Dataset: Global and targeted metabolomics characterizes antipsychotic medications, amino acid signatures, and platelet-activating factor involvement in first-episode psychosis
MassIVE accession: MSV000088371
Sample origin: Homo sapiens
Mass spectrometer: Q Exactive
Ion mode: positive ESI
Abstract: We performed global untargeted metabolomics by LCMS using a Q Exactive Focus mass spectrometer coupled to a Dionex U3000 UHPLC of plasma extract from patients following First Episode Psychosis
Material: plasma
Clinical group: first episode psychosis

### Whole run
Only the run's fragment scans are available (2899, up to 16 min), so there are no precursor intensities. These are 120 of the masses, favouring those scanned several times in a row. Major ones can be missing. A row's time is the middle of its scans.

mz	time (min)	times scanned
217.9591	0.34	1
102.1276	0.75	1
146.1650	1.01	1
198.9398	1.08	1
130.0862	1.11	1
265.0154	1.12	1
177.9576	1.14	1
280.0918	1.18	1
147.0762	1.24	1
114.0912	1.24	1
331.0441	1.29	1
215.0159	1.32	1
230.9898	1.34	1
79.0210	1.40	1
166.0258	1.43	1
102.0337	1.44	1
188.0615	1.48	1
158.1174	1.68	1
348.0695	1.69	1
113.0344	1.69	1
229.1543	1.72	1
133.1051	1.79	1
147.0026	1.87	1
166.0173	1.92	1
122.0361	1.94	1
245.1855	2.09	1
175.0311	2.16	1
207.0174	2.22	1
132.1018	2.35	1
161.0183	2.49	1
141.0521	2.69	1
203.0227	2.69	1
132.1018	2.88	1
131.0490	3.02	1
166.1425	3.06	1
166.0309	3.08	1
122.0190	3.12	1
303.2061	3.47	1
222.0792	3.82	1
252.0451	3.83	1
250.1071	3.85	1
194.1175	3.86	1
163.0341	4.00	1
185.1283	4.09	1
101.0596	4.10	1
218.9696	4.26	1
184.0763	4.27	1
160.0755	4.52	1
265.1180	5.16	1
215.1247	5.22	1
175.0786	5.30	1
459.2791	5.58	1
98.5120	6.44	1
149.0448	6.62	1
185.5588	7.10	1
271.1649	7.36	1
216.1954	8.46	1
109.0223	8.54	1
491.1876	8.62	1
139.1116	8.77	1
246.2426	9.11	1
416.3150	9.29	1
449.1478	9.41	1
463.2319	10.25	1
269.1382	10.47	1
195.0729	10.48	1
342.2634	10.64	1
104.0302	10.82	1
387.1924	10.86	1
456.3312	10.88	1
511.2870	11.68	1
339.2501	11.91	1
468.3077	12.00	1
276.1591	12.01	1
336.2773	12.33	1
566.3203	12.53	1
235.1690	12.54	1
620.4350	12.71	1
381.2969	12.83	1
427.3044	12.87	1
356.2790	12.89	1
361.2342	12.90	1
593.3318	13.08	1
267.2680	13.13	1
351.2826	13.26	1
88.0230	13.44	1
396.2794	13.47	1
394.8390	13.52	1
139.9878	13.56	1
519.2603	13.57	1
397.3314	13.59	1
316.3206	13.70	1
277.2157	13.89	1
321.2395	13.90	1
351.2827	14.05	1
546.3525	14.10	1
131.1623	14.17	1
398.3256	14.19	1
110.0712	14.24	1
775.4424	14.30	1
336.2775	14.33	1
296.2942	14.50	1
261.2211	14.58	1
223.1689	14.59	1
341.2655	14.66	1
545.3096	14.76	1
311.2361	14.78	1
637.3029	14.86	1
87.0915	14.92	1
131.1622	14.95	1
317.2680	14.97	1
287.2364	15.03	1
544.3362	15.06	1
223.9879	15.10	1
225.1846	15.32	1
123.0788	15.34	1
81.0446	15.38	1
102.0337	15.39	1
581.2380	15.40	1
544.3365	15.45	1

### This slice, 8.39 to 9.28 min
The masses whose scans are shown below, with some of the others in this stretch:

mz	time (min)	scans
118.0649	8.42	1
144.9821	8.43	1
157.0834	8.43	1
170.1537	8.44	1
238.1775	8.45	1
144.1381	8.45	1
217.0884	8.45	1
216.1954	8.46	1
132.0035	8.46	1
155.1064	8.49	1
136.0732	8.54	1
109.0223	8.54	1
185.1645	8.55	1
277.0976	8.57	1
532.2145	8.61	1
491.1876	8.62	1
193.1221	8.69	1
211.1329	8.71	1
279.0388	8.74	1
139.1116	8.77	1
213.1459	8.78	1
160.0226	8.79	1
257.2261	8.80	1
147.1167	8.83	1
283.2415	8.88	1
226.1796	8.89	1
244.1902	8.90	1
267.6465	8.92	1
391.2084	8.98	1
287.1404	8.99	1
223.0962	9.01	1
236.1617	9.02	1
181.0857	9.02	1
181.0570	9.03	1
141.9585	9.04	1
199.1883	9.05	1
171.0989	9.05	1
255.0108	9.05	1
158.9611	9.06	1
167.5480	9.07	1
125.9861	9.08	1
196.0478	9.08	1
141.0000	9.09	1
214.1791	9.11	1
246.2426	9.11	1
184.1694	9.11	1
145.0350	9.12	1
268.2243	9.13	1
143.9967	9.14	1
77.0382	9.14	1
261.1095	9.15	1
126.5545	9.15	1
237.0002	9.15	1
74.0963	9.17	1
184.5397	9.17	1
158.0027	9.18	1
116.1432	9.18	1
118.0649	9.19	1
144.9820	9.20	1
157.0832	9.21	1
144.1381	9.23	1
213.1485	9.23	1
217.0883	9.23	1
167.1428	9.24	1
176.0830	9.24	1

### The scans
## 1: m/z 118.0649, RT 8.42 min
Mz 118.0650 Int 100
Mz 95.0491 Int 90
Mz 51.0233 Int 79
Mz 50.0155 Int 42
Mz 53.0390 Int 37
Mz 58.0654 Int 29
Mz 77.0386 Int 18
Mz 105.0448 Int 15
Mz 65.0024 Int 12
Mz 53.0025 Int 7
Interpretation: Ion formula C8H8N+; adduct and structure open.
Fragment ions: m/z 118.0650 C8H8N+ (precursor) | m/z 77.0386 C6H5+ loss of C2H3N | m/z 53.0390 C4H5+ loss of C4H3N | m/z 51.0233 C4H3+ loss of C4H5N | m/z 50.0155 C4H2+•

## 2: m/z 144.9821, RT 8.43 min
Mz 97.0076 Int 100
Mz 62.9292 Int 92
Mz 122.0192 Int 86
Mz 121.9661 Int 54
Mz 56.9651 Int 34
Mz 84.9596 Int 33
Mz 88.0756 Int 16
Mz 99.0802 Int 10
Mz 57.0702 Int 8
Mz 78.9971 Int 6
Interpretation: Formula: undetermined. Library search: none.

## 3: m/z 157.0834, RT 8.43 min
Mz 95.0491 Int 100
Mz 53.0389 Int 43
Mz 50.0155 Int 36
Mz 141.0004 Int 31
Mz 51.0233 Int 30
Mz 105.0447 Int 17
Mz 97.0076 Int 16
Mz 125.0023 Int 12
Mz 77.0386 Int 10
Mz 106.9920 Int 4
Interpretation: Ion formula probably C6H14NaO3+. This spectrum alone may not be enough to confirm it.

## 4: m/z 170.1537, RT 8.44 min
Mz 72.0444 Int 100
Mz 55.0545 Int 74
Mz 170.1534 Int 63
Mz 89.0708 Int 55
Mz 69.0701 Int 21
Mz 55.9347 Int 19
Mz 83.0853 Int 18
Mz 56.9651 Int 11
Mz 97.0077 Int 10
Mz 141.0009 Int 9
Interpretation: Ion C10H20NO+, likely [M+H]+ of C10H19NO; structure open.
Fragment ions: m/z 170.1534 C10H20NO+ (precursor) | m/z 83.0853 C6H11+ loss of C4H9NO | m/z 72.0444 C3H6NO+ loss of C7H14 | m/z 69.0701 C5H9+ loss of C5H11NO | m/z 55.0545 C4H7+ loss of C6H13NO

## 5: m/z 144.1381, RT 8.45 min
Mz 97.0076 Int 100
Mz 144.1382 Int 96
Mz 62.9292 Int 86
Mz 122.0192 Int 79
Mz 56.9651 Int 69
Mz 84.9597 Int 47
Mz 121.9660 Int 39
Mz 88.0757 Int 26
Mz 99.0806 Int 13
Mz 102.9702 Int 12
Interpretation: Ion C8H18NO+, likely [M+H]+ of C8H17NO; structure open. Much of the strong signal is not assigned to this ion.

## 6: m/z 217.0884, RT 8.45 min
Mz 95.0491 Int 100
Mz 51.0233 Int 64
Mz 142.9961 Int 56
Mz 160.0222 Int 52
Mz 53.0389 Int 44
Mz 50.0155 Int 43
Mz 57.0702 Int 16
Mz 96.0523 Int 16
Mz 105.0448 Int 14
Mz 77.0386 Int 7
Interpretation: Low-mass fragments fit 95.0491 C6H7O+, 57.0702 C4H9+, 53.0389 C4H5+, 51.0233 C4H3+. Formula: undetermined. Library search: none.

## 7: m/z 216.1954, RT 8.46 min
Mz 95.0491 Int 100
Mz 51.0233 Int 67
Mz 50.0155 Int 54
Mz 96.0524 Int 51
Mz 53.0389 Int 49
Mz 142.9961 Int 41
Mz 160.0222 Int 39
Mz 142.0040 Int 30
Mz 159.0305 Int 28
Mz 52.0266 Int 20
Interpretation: Ion formula C12H26NO2+; adduct and structure open. This ion alone may not settle the call. Much of the strong signal is not assigned to this ion.

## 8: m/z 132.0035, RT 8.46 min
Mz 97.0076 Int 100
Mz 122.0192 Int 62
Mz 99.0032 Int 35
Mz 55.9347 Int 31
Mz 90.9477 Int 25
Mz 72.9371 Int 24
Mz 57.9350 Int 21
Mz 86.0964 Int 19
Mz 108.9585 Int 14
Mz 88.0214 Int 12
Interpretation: Likely inorganic or metal-containing ion. A better scan would help confirm this.

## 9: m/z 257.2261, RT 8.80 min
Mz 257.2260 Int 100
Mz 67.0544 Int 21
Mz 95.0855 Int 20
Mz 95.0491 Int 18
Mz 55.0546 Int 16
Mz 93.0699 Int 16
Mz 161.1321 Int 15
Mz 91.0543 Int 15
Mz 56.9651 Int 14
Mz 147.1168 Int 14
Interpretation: Ion formula C19H29+; adduct and structure open. Likely class: Steroids and steroid derivatives.
Fragment ions: m/z 257.2260 C19H29+ (precursor) | m/z 161.1321 C12H17+ loss of C7H12 | m/z 147.1168 C11H15+ loss of C8H14 | m/z 95.0855 C7H11+ loss of C12H18 | m/z 93.0699 C7H9+ loss of C12H20 | m/z 91.0543 C7H7+ loss of C12H22 | m/z 67.0544 C5H7+ loss of C14H22 | m/z 55.0546 C4H7+
Candidates, with the chance of each: 0.20 Androstane-3,17-diol, CC12CCC3C(CCC4CC(O)CCC43C)C1CCC2O as [M+H-2H2O]+ | 0.12 CC12C=CCC1C1CC=C3CCCCC3(C)C1CC2 as [M+H]+ | 0.09 Androstenol, CC12C=CCC1C1CCC3CC(O)CCC3(C)C1CC2 as [M+H-H2O]+ | 0.06 CC12CCCC=C1CCC1C2CCC2(C)C(O)CCC12 as [M+H-H2O]+ | 0.05 CC12CCCC1C1C(O)C=C3CCCCC3(C)C1CC2 as [M+H-H2O]+ | 0.48 none of these

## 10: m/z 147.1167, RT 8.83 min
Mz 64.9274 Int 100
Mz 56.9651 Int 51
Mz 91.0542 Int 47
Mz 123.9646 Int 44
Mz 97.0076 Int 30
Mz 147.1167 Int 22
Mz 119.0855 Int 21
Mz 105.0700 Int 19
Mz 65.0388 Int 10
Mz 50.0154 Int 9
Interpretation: Ion formula probably C11H15+. This spectrum alone may not be enough to confirm it. Much of the strong signal is not assigned to this ion.

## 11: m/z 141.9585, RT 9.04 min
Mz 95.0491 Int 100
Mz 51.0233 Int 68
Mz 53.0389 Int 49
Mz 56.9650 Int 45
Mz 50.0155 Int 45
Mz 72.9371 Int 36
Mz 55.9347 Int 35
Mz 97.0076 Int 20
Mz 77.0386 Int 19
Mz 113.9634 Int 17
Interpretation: Likely iron adduct ion: FeC3H4NO2+.

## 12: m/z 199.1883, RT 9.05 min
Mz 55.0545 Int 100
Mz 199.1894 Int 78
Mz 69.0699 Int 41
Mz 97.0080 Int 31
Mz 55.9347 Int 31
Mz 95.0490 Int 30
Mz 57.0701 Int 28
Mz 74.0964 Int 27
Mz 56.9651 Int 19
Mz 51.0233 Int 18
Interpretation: Ion C12H24NO+, likely [M+H]+ of C12H23NO; structure open. What was isolated is the M+1 isotope of that ion.

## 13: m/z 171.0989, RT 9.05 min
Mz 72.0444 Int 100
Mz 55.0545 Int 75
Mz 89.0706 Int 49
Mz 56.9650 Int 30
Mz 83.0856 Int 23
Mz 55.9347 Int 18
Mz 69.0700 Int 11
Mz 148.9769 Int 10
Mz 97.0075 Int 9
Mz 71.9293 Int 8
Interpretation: Formula: undetermined. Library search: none.

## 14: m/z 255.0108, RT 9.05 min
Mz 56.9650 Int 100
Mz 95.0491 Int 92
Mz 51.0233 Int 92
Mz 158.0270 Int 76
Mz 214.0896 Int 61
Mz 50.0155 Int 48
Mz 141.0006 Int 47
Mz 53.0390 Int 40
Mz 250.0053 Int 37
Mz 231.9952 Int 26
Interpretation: Low-mass fragments fit 53.0390 C4H5+, 51.0233 C4H3+. Formula: undetermined. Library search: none.

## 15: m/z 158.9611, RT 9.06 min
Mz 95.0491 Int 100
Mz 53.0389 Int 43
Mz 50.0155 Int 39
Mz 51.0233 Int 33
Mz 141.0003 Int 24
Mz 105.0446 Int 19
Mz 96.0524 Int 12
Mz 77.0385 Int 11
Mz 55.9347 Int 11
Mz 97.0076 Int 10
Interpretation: Formula: undetermined. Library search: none.

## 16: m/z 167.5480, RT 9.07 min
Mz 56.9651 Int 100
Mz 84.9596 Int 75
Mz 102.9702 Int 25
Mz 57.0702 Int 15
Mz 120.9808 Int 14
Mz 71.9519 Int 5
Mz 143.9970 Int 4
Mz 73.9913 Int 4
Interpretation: Likely inorganic or metal-containing ion.

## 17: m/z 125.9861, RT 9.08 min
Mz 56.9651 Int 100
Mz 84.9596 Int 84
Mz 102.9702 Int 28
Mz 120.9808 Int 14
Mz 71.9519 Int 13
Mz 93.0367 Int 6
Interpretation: Likely inorganic or metal-containing ion.

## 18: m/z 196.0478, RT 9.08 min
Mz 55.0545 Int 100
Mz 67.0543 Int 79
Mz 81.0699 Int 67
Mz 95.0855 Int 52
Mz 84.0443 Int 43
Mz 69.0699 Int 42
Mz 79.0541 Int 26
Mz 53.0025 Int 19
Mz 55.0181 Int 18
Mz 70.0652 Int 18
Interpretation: Low-mass fragments fit 84.0443 C4H6NO+, 55.0181 C3H3O+. Possible markers: 84.0443 (glutamate or glutamine fragment). Formula: undetermined. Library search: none.

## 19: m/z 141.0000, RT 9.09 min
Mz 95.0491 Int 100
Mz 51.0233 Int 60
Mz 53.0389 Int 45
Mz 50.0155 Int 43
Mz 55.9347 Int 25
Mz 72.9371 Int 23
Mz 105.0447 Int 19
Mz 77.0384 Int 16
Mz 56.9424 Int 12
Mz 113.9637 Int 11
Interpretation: Ion formula C6H5O2S+; adduct and structure open. Much of the strong signal is not assigned to this ion.

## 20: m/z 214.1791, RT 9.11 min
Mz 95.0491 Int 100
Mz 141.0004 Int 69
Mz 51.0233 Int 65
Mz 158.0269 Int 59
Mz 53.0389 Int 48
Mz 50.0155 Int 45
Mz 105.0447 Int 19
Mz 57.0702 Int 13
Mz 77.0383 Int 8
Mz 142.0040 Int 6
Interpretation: Low-mass fragments fit 57.0702 C4H9+, 53.0389 C4H5+. Formula: undetermined. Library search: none.

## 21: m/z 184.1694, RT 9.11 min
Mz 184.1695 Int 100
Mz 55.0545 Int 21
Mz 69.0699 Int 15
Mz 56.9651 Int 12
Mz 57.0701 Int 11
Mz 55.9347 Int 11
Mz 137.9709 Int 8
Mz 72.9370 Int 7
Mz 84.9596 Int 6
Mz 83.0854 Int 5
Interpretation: Ion formula probably C11H22NO+.

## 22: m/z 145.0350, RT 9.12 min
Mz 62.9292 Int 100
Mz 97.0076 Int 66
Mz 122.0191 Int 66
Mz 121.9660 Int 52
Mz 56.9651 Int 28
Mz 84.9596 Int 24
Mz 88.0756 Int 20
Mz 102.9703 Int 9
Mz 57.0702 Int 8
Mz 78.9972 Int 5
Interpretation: Formula: undetermined. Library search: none.

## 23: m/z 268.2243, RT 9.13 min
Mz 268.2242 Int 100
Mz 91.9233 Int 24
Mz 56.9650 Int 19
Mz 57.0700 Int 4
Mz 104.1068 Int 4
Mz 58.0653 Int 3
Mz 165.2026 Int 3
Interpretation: Ion formula C14H31NNaO2+; adduct and structure open. This ion alone may not settle the call.

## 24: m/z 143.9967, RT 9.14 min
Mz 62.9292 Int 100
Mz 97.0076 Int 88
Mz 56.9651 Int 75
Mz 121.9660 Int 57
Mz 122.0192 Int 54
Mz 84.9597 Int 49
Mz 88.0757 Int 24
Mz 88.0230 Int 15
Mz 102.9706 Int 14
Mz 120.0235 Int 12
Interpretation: Likely inorganic or metal-containing ion. A better scan would help confirm this.

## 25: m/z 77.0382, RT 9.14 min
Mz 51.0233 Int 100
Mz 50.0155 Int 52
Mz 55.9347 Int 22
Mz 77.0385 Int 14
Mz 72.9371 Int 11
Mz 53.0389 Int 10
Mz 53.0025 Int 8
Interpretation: Ion formula probably C6H5+. Possibly formed in the source.
Fragment ions: m/z 77.0385 C6H5+ (precursor) | m/z 51.0233 C4H3+ loss of C2H2 | m/z 50.0155 C4H2+•

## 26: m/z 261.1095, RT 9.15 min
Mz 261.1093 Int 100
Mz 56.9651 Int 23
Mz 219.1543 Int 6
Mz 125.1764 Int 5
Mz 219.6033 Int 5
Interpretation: Ion formula C13H18NaO4+; adduct and structure open. This ion alone may not settle the call.

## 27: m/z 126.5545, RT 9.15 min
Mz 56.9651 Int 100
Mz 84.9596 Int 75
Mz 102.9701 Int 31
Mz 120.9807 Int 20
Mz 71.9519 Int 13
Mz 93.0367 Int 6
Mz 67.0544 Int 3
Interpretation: Likely inorganic or metal-containing ion.

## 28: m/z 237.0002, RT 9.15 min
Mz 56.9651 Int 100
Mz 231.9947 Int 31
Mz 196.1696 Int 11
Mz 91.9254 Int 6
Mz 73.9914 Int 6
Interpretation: Likely calcium adduct ion: CaC8H9N2O2S+.

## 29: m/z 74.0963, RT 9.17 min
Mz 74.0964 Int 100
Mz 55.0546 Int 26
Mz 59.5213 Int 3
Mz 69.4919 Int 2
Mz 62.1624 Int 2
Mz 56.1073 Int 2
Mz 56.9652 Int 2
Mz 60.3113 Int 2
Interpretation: Ion formula probably C4H12N+.

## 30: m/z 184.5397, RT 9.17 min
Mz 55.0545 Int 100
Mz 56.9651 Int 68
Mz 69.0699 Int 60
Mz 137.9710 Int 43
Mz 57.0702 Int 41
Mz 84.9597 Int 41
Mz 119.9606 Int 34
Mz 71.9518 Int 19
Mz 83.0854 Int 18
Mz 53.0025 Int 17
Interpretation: Likely inorganic or metal-containing ion. A better scan would help confirm this.

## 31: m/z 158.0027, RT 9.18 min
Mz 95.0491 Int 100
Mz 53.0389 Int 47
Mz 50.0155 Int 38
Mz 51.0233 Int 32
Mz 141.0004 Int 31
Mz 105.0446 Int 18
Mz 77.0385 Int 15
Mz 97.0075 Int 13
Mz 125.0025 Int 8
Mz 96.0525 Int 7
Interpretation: Low-mass fragments fit 51.0233 C4H3+. Formula: undetermined. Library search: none.

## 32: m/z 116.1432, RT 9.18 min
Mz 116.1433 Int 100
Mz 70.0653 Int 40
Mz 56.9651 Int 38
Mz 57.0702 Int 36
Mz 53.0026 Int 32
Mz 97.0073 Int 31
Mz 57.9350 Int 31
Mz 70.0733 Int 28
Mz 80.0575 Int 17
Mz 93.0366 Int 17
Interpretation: Losses from the precursor: C3H9N to 57.0702. Low-mass fragments fit 57.0702 C4H9+. Formula: undetermined. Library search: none.

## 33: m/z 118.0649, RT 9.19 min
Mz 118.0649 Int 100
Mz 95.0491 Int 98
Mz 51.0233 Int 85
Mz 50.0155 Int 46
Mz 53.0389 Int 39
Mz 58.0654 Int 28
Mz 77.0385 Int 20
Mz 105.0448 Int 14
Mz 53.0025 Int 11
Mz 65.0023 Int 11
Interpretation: Ion formula C8H8N+; adduct and structure open.
Fragment ions: m/z 118.0649 C8H8N+ (precursor) | m/z 77.0385 C6H5+ loss of C2H3N | m/z 53.0389 C4H5+ loss of C4H3N | m/z 51.0233 C4H3+ loss of C4H5N | m/z 50.0155 C4H2+•

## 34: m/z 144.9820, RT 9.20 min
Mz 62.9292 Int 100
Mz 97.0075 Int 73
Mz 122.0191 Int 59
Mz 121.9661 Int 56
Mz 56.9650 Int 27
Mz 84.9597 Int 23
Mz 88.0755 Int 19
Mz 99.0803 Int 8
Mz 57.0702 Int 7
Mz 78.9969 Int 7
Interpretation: Likely inorganic or metal-containing ion. A better scan would help confirm this.

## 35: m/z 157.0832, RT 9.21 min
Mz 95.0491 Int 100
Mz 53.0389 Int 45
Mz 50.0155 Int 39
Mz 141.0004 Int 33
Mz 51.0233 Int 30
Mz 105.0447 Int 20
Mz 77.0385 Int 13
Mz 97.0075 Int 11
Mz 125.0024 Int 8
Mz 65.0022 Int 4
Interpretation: Ion formula probably C6H14NaO3+. This spectrum alone may not be enough to confirm it.

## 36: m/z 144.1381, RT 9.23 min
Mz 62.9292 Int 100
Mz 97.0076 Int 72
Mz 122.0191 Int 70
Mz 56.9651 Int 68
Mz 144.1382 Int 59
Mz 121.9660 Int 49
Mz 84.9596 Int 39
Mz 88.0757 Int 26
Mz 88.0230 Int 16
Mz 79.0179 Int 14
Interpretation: Ion C8H18NO+, likely [M+H]+ of C8H17NO; structure open. Much of the strong signal is not assigned to this ion.

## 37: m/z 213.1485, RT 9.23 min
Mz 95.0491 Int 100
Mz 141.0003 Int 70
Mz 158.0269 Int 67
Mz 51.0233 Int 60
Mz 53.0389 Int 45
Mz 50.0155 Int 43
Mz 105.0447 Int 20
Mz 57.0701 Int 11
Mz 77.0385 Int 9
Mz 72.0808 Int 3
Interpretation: Ion formula probably C12H21O3+. This ion alone may not settle the call.
Fragment ions: m/z 95.0491 C6H7O+ loss of C6H14O2 | m/z 77.0385 C6H5+ | m/z 57.0701 C4H9+ loss of C8H12O3 | m/z 53.0389 C4H5+ loss of C8H16O3 | m/z 51.0233 C4H3+ loss of C8H18O3 | m/z 50.0155 C4H2+•

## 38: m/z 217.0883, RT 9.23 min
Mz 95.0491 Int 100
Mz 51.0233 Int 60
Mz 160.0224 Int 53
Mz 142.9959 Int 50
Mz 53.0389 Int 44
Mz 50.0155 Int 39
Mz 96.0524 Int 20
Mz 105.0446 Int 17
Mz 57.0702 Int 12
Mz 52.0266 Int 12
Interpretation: Low-mass fragments fit 95.0491 C6H7O+, 57.0702 C4H9+, 53.0389 C4H5+, 51.0233 C4H3+. Formula: undetermined. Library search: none.

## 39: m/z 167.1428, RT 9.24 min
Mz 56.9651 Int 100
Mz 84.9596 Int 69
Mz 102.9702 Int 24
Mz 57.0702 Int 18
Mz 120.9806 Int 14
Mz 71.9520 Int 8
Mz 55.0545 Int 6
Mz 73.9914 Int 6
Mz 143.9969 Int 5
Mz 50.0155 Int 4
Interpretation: Ion formula probably C11H19O+. This ion alone may not settle the call. Much of the strong signal is not assigned to this ion.

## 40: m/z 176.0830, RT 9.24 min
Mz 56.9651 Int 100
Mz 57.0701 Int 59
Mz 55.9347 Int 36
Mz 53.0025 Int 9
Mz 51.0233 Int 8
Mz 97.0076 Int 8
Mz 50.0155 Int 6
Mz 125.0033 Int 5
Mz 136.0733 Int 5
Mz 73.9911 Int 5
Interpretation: Low-mass fragments fit 57.0701 C4H9+, 51.0233 C4H3+. Formula: undetermined. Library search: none.

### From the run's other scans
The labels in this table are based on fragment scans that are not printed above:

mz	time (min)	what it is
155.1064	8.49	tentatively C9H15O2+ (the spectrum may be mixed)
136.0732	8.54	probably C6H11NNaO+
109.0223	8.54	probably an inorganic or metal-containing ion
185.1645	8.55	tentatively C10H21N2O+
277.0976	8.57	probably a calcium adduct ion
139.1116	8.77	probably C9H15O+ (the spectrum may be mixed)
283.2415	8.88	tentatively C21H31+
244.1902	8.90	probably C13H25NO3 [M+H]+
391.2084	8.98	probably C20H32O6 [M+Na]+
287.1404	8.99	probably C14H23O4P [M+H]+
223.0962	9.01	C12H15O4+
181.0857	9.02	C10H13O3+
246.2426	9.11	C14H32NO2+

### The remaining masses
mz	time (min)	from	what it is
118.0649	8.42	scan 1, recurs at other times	C8H8N+ (perhaps background, or a peak's tail)
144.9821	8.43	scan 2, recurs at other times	no label (perhaps background, or a peak's tail)
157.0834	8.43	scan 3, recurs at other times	tentatively C6H14NaO3+ (perhaps background, or a peak's tail)
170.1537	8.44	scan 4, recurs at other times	probably C10H19NO [M+H]+ (perhaps background, or a peak's tail)
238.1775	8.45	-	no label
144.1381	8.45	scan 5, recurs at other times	probably C8H17NO [M+H]+ (the spectrum may be mixed) (perhaps background, or a peak's tail)
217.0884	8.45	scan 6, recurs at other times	no label (perhaps background, or a peak's tail)
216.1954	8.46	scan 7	probably C12H26NO2+ (the spectrum may be mixed)
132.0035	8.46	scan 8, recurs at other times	probably an inorganic or metal-containing ion (perhaps background, or a peak's tail)
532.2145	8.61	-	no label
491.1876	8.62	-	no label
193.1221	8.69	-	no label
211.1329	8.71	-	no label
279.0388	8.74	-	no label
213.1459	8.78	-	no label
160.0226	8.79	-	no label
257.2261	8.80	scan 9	C19H29+
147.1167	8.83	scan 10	tentatively C11H15+ (the spectrum may be mixed)
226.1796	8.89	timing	probably [M+H-H2O]+ of the molecule that gives 244.1902 (C13H25NO3)
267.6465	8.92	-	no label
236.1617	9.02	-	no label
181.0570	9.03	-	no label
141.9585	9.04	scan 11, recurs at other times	probably an iron adduct ion (perhaps background, or a peak's tail)
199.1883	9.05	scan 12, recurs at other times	perhaps an isotope peak of C12H24NO+ (perhaps background, or a peak's tail)
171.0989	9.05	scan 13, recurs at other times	no label (perhaps background, or a peak's tail)
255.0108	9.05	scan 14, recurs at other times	no label (perhaps background, or a peak's tail)
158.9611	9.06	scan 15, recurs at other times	no label (perhaps background, or a peak's tail)
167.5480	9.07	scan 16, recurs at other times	probably an inorganic or metal-containing ion (perhaps background, or a peak's tail)
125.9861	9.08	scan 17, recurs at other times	probably an inorganic or metal-containing ion (perhaps background, or a peak's tail)
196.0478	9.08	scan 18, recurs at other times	no label (perhaps background, or a peak's tail)
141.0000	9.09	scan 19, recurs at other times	probably C6H5O2S+ (the spectrum may be mixed) (perhaps background, or a peak's tail)
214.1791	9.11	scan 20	no label
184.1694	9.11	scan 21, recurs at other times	tentatively C11H22NO+ (perhaps background, or a peak's tail)
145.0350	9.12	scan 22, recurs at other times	no label (perhaps background, or a peak's tail)
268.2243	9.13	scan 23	probably C14H31NNaO2+
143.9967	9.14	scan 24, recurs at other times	probably an inorganic or metal-containing ion (perhaps background, or a peak's tail)
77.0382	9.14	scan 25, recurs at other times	tentatively C6H5+ (perhaps background, or a peak's tail)
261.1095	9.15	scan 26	probably C13H18NaO4+
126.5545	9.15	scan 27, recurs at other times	probably an inorganic or metal-containing ion (perhaps background, or a peak's tail)
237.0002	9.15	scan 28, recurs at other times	probably a calcium adduct ion (perhaps background, or a peak's tail)
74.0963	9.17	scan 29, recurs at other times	tentatively C4H12N+ (perhaps background, or a peak's tail)
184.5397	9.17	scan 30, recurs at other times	probably an inorganic or metal-containing ion (perhaps background, or a peak's tail)
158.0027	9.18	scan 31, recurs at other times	no label (perhaps background, or a peak's tail)
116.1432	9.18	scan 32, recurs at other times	no label (perhaps background, or a peak's tail)
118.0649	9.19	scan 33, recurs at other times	C8H8N+ (perhaps background, or a peak's tail)
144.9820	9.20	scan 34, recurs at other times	probably an inorganic or metal-containing ion (perhaps background, or a peak's tail)
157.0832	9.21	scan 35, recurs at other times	tentatively C6H14NaO3+ (perhaps background, or a peak's tail)
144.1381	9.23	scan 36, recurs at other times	probably C8H17NO [M+H]+ (the spectrum may be mixed) (perhaps background, or a peak's tail)
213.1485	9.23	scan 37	tentatively C12H21O3+
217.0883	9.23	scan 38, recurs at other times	no label (perhaps background, or a peak's tail)
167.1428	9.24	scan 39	tentatively C11H19O+ (the spectrum may be mixed)
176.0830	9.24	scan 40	no label

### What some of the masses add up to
- At 8.90 min, 2 masses probably come from one molecule, C13H25NO3: 244.1902 [M+H]+ and 226.1796 [M+H-H2O]+.